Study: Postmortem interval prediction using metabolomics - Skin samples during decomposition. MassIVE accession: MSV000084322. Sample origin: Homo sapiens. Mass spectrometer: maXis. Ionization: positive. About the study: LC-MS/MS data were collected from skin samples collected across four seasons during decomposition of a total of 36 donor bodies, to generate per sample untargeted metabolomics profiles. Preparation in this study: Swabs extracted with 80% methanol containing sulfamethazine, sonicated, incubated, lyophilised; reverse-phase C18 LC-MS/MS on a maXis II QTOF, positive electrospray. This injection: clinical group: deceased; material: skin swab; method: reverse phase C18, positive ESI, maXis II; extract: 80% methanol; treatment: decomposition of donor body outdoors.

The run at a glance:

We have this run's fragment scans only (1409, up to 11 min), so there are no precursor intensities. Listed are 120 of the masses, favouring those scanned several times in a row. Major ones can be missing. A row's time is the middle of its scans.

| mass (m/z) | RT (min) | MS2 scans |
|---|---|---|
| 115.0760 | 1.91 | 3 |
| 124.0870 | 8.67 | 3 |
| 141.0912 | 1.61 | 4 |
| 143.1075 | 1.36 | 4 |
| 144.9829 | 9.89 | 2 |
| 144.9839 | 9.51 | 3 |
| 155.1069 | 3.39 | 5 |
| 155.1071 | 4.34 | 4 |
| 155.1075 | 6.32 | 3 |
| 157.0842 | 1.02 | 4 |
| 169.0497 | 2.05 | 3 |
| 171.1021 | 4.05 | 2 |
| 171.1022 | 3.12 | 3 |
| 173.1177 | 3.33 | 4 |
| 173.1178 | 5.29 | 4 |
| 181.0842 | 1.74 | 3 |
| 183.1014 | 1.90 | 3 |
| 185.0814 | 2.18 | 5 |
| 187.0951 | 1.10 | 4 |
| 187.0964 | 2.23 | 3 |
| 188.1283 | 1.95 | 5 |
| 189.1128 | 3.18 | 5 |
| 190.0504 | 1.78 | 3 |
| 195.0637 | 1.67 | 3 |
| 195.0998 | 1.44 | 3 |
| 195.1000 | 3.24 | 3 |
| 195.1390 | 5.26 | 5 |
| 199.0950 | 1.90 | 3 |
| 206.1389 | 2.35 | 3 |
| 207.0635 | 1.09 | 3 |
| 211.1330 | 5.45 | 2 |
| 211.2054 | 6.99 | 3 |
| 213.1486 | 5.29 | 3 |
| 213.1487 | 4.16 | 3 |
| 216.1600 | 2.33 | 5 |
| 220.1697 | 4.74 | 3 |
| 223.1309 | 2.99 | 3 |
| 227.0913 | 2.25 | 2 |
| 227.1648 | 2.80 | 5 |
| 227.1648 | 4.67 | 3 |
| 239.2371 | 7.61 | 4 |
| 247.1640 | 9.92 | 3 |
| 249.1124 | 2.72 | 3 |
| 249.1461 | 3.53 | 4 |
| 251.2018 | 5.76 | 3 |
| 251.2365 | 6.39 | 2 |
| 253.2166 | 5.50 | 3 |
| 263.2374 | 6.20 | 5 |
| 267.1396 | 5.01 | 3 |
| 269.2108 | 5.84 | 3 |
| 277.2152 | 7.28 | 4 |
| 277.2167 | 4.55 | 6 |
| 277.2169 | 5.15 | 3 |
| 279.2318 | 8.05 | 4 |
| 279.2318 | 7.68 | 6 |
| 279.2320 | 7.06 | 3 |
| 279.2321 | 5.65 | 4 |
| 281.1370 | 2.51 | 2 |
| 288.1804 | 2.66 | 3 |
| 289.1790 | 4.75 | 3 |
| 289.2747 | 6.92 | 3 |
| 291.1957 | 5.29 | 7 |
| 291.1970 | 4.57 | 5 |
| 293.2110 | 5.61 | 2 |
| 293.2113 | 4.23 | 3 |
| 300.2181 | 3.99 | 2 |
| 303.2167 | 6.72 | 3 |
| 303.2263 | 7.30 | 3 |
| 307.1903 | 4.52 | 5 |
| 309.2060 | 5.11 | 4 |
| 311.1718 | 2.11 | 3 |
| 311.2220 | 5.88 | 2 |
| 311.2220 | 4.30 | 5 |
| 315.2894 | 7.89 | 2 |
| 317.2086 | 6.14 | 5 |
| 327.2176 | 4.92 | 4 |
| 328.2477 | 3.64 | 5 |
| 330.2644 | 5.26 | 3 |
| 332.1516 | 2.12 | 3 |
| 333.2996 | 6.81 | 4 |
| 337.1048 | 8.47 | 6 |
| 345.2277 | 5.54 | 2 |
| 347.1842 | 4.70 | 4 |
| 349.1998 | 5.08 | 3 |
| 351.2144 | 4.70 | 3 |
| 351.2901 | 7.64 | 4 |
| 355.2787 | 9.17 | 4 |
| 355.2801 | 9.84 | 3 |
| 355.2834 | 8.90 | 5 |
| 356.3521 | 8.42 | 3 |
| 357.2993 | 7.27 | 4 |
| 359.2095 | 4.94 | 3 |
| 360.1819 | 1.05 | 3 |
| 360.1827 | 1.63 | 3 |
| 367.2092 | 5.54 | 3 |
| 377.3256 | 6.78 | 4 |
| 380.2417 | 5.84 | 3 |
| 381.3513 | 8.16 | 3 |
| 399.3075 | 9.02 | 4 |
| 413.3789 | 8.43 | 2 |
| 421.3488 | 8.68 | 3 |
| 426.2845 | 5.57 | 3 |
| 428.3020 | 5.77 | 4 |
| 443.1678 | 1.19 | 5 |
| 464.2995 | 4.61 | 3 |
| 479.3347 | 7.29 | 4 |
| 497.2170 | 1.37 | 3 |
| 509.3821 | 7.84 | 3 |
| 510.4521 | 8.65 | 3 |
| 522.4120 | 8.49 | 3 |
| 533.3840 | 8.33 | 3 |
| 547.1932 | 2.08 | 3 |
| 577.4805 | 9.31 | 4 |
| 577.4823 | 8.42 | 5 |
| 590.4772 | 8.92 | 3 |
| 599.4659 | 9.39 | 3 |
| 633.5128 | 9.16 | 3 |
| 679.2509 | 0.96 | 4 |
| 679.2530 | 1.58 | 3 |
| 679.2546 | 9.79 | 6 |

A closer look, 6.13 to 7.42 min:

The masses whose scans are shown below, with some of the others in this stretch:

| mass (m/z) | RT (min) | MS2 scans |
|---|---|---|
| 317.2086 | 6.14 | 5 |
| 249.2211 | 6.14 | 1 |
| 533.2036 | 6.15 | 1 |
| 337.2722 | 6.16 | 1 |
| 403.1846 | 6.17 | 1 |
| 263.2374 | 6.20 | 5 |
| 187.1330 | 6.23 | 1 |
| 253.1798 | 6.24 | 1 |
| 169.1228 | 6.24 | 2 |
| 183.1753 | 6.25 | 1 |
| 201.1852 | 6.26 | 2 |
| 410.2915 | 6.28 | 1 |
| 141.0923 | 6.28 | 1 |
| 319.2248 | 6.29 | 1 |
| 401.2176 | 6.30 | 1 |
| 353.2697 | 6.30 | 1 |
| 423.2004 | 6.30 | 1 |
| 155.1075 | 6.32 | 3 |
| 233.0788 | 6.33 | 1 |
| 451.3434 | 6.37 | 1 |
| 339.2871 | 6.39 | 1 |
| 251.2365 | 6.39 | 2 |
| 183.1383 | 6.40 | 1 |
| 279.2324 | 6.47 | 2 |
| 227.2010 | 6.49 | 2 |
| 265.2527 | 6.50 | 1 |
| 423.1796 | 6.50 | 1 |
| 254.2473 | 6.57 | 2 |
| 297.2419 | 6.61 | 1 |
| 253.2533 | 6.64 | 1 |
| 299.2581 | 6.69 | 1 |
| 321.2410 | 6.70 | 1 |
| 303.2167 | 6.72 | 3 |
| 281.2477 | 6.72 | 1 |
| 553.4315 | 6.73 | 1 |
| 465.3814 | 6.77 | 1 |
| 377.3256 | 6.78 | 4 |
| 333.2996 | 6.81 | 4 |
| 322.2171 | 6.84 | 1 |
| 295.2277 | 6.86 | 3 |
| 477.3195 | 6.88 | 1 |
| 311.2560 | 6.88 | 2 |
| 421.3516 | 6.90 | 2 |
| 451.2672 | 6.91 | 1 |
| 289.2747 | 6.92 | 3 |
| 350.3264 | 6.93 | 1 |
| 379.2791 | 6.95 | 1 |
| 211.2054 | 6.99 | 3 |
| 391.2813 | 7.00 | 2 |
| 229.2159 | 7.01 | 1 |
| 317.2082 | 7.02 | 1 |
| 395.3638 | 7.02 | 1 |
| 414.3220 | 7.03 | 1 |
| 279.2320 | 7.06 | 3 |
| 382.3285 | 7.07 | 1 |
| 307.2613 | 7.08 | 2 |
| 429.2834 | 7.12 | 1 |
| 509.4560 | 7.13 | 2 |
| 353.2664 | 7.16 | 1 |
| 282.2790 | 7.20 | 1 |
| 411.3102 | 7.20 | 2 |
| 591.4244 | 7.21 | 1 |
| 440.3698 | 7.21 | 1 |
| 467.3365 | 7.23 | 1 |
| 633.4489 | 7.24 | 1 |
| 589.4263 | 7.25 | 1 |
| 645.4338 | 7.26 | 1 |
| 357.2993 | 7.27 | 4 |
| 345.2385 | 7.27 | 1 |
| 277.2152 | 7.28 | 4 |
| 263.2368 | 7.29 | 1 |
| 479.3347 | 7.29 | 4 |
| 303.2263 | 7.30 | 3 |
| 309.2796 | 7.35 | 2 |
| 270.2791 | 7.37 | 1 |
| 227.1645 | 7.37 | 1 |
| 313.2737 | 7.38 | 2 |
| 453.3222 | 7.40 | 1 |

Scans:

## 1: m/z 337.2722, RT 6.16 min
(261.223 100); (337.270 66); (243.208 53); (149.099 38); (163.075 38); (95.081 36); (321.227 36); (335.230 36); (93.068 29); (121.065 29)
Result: Best ion formula, uncertain: C21H37O3+.

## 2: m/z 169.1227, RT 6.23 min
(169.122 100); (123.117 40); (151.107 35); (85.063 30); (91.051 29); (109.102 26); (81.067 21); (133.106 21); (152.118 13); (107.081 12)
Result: Composition C10H17O2+; not identified further.

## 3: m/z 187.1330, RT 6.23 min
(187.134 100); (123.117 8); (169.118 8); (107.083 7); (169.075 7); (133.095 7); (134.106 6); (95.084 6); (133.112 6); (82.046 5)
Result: Best ion formula, uncertain: C10H19O3+.

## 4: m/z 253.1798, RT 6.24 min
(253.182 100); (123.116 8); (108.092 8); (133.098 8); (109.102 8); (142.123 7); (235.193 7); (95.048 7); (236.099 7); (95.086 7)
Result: Best ion formula, uncertain: C15H25O3+.

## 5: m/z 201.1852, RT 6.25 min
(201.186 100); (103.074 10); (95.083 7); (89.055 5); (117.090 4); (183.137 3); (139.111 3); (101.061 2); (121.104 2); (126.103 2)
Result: Best ion formula, uncertain: C12H25O2+.

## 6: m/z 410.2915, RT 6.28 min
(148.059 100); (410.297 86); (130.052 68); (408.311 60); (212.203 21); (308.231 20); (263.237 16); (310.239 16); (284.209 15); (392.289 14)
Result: Not annotated.

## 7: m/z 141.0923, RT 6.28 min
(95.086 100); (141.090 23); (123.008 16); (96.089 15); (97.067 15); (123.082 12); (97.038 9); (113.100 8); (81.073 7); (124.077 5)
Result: Ion C8H13O2+, likely [M+H]+ of C8H12O2; structure open.
Fragment ions: 141.090 precursor | 123.082 C8H11O+ (H2O lost) | 95.086 C7H11+ (CH2O2 lost)

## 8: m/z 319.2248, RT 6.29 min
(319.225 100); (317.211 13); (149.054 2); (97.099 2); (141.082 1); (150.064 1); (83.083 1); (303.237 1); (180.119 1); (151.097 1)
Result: Best ion formula, uncertain: C18H32NaO3+. This ion alone may not settle the call.

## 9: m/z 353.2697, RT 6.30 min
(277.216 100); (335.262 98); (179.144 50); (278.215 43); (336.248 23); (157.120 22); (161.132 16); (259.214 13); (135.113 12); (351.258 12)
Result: Best ion formula, uncertain: C21H37O4+.
Fragment ions: 335.262 C21H35O3+ (H2O lost) | 277.216 C18H29O2+ (C3H8O2 lost) | 179.144 C12H19O+ (C9H18O3 lost) | 161.132 C12H17+ (C9H20O4 lost)

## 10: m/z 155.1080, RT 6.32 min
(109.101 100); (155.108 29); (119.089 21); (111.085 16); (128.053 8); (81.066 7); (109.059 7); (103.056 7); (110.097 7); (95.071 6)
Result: Best ion formula, uncertain: C9H15O2+. This scan alone may not settle the call.
Fragment ions: 155.108 precursor | 109.101 C8H13+ (CH2O2 lost)

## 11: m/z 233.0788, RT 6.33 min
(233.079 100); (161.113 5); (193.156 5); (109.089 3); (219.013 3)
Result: Best ion formula, uncertain: C11H14NaO4+. This ion alone may not settle the call.

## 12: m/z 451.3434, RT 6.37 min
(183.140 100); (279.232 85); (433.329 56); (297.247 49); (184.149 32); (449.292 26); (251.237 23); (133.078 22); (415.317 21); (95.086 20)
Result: By mass alone: 95.086 C7H11+.

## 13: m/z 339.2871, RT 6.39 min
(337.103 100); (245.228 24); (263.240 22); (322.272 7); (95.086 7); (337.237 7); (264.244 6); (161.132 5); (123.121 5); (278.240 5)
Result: Composition C21H39O3+; not identified further. This scan alone may not settle the call.

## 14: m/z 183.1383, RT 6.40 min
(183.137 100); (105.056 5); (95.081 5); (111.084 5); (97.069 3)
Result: Composition C11H19O2+; not identified further. This scan alone may not settle the call.

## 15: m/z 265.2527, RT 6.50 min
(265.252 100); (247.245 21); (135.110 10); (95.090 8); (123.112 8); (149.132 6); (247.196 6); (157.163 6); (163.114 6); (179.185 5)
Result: Best ion formula, uncertain: C18H33O+.

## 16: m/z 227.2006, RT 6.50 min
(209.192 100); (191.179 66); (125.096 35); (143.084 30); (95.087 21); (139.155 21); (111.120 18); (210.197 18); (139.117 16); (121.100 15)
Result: Composition C14H27O2+; not identified further.

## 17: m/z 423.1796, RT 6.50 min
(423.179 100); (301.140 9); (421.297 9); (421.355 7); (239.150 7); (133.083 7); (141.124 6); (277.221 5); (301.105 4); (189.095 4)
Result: Best ion formula, uncertain: C23H28NaO6+. This scan alone may not settle the call.

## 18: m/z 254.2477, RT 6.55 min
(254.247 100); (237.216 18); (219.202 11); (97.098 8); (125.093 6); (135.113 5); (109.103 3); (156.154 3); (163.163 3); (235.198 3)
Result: Composition C16H32NO+; not identified further. This scan alone may not settle the call.

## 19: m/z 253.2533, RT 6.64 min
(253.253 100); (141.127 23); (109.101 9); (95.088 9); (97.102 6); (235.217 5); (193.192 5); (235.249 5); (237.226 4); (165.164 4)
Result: Best ion formula, uncertain: C17H33O+. This scan alone may not settle the call.
Fragment ions: 253.253 precursor | 165.164 C12H21+ (C5H12O lost) | 141.127 C9H17O+ (C8H16 lost) | 109.101 C8H13+ (C9H20O lost) | 97.102 C7H13+ (C10H20O lost)

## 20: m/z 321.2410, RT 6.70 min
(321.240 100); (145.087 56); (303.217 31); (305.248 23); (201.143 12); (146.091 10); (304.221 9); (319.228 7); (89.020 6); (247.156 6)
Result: Best ion formula, uncertain: C20H33O3+. This scan alone may not settle the call.

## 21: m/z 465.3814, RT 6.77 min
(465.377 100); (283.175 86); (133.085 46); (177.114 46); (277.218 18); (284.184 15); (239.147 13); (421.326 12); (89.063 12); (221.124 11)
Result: Best ion formula, uncertain: C25H53O7+. This scan alone may not settle the call.
Candidates for C25H52O7 [M+H]+, with the chance of each: 0.27 CCCCCCCCCCCCCOCCOCCOCCOCCOCCOCCO | 0.05 CC(C)CCCCCCCCCCOCCOCCOCCOCCOCCOCCO | 0.04 CCCCCCCCC(CCCC)OCCOCCOCCOCCOCCOCCO | 0.03 CCCCCCC(CCCCC)COCCOCCOCCOCCOCCOCCO | 0.03 CCCCCCCOCCOCCOCCOCCOCCOCCOCCCCCC | 0.58 none of these
Fragment ions: 465.377 precursor | 283.175 C12H27O7+ (C13H26 lost) | 239.147 C10H23O6+

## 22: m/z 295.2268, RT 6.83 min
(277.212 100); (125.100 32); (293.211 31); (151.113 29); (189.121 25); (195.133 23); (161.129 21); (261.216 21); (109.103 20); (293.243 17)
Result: By mass alone: 151.113 C10H15O+, 109.103 C8H13+.

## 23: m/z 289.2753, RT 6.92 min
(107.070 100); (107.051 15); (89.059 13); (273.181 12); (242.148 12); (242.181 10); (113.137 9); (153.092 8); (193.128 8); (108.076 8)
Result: Ion C17H37O3+, likely [M+H]+ of C17H36O3; structure open. This scan alone may not settle the call.
Candidates for C17H36O3 [M+H]+, with the chance of each: 0.10 2-(2-tridecoxyethoxy)ethanol, CCCCCCCCCCCCCOCCOCCO | 0.90 none of these
Fragment ions: 107.070 C4H11O3+ (C13H26 lost)

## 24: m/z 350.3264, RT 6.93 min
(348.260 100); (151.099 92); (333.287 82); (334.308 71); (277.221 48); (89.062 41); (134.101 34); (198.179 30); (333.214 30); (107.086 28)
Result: Best ion formula, uncertain: C19H44NO4+. This scan alone may not settle the call. Some main peaks are unassigned, so the spectrum may be mixed.

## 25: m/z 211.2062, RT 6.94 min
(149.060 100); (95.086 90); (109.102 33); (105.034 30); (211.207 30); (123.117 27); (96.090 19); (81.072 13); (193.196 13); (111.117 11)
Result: Ion C14H27O+, likely [M+H-H2O]+ of C14H28O2; structure open. This scan alone may not settle the call.
Candidates for C14H28O2 [M+H-H2O]+, with the chance of each: 0.22 Myristic acid, CCCCCCCCCCCCCC(=O)O | 0.03 Dodecyl acetate, CCCCCCCCCCCCOC(C)=O | 0.75 none of these
Fragment ions: 211.207 precursor | 193.196 C14H25+ (H2O lost) | 123.117 C9H15+ (C5H12O lost) | 111.117 C8H15+ (C6H12O lost) | 109.102 C8H13+ (C6H14O lost) | 95.086 C7H11+ (C7H16O lost)

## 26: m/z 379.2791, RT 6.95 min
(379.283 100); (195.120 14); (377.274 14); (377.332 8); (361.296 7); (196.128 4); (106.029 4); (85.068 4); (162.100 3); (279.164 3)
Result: Composition C21H40NaO4+; not identified further. This ion alone may not settle the call.

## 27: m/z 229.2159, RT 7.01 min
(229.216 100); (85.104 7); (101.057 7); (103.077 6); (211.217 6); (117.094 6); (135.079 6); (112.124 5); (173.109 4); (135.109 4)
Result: Composition C14H29O2+; not identified further. This scan alone may not settle the call.

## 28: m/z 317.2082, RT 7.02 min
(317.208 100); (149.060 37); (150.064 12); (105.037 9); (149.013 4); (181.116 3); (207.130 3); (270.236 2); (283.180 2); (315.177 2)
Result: Best ion formula, uncertain: C20H29O3+. This scan alone may not settle the call.
Fragment ions: 317.208 precursor | 149.060 C9H9O2+ (C11H20O lost)

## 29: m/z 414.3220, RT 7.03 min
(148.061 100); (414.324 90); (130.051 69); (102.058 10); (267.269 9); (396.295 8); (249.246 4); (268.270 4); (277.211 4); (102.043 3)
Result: [M+H]+ of C23H43NO5; probably Glu-C18:0, CCCCCCCCCCCCCCCCCC(=O)NC(CCC(=O)O)C(=O)O or a near isomer.
Fragment ions: 414.324 precursor | 267.269 C18H35O+ (C5H9NO4 lost) | 148.061 C5H10NO4+ | 130.051 C5H8NO3+

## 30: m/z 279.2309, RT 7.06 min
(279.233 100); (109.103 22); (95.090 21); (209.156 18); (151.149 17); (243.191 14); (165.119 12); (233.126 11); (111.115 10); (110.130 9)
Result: Best ion formula, uncertain: C18H31O2+. This scan alone may not settle the call.

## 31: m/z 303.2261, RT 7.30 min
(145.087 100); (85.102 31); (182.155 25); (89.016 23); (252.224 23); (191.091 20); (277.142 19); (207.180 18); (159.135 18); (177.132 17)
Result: Composition C18H32NaO2+; not identified further. This ion alone may not settle the call.

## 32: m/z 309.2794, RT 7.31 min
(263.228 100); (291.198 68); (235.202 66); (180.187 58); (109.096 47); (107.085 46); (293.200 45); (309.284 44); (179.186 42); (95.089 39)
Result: Best ion formula, uncertain: C20H37O2+. This scan alone may not settle the call. Some main peaks are unassigned, so the spectrum may be mixed.

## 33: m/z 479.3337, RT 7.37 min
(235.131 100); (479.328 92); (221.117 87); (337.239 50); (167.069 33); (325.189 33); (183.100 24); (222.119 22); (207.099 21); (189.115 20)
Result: No annotation.

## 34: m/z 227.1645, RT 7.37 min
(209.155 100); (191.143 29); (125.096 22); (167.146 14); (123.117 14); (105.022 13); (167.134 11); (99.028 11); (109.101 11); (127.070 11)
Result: Best ion formula, uncertain: C13H23O3+.
Fragment ions: 209.155 C13H21O2+ (H2O lost) | 191.143 C13H19O+ (2 H2O lost) | 125.096 C8H13O+ (C5H10O2 lost) | 123.117 C9H15+ (C4H8O3 lost) | 109.101 C8H13+ (C5H10O3 lost)

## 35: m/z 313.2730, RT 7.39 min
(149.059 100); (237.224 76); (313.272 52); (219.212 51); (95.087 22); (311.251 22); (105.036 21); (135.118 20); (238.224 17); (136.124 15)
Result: Best ion formula, uncertain: C19H37O3+.

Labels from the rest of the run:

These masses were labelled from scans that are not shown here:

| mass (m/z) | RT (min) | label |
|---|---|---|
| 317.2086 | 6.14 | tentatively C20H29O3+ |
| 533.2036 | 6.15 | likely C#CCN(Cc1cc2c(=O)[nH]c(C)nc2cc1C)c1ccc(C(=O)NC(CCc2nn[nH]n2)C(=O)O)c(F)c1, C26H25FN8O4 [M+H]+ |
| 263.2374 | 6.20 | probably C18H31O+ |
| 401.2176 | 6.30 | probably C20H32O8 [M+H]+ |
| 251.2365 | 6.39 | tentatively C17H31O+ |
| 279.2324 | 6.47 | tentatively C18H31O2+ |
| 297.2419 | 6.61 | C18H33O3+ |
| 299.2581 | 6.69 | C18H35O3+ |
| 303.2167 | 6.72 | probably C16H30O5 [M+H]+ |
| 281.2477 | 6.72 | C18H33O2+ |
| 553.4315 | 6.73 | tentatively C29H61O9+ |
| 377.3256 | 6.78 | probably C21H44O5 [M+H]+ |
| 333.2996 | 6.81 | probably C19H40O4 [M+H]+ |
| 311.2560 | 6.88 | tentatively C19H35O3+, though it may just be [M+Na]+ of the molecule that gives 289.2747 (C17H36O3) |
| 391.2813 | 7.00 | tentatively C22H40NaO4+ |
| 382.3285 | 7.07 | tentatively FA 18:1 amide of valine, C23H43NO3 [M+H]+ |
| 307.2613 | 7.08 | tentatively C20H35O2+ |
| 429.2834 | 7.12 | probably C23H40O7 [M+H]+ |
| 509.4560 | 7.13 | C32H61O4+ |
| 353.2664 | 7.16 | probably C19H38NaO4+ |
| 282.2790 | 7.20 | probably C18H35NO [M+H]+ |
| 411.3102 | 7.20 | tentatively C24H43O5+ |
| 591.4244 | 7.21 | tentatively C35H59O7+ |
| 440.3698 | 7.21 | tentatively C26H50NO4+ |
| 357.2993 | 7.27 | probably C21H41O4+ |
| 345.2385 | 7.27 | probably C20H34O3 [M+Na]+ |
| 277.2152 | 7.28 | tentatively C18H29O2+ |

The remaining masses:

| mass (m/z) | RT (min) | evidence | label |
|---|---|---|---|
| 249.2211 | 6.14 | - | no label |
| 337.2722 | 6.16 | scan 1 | tentatively C21H37O3+ |
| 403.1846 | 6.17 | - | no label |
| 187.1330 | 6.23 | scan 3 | tentatively C10H19O3+ |
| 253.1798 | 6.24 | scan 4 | tentatively C15H25O3+ |
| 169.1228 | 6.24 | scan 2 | probably C10H17O2+ |
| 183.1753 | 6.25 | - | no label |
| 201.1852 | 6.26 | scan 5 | tentatively C12H25O2+ |
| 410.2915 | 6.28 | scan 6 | no label |
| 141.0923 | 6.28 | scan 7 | probably C8H12O2 [M+H]+ |
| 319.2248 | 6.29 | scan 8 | tentatively C18H32NaO3+ |
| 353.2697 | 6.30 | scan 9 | tentatively C21H37O4+ |
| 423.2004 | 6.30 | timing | probably [M+Na]+ of the molecule that gives 401.2176 (C20H32O8) |
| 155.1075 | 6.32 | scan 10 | tentatively C9H15O2+ |
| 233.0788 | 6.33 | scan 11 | tentatively C11H14NaO4+ |
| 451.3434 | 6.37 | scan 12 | no label |
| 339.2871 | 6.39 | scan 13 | probably C21H39O3+ |
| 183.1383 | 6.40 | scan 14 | probably C11H19O2+ |
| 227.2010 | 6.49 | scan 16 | probably C14H27O2+ |
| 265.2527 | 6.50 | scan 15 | tentatively C18H33O+ |
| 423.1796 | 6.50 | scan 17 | tentatively C23H28NaO6+ |
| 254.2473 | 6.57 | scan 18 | probably C16H32NO+ |
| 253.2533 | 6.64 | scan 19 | tentatively C17H33O+ |
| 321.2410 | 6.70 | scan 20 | tentatively C20H33O3+ |
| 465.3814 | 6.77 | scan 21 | tentatively C25H53O7+ |
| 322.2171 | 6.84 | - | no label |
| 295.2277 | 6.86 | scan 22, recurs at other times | no label (perhaps background, or a peak's tail) |
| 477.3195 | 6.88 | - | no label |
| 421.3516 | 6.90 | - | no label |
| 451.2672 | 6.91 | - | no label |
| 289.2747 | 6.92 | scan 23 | probably C17H36O3 [M+H]+ |
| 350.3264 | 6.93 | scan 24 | tentatively C19H44NO4+ (the spectrum may be mixed) |
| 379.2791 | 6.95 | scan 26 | probably C21H40NaO4+ |
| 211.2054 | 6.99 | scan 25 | probably C14H28O2 [M+H-H2O]+ |
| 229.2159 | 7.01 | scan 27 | probably C14H29O2+ |
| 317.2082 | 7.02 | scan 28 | tentatively C20H29O3+ |
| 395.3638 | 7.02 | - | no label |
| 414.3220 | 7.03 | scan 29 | likely Glu-C18:0 or an isomer, C23H43NO5 [M+H]+ |
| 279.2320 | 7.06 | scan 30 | tentatively C18H31O2+ |
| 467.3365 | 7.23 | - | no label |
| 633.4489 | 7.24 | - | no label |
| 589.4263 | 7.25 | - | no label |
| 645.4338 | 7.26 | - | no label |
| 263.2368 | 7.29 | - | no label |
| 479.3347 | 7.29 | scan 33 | no label |
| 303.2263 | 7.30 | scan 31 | probably C18H32NaO2+ |
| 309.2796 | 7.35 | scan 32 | tentatively C20H37O2+ (the spectrum may be mixed) |
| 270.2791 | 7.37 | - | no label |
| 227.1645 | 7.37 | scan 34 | tentatively C13H23O3+ |
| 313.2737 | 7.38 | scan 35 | tentatively C19H37O3+ |
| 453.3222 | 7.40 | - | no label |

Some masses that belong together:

- At 6.30 min, 2 masses probably come from one molecule, C20H32O8: 401.2176 [M+H]+ and 423.2004 [M+Na]+.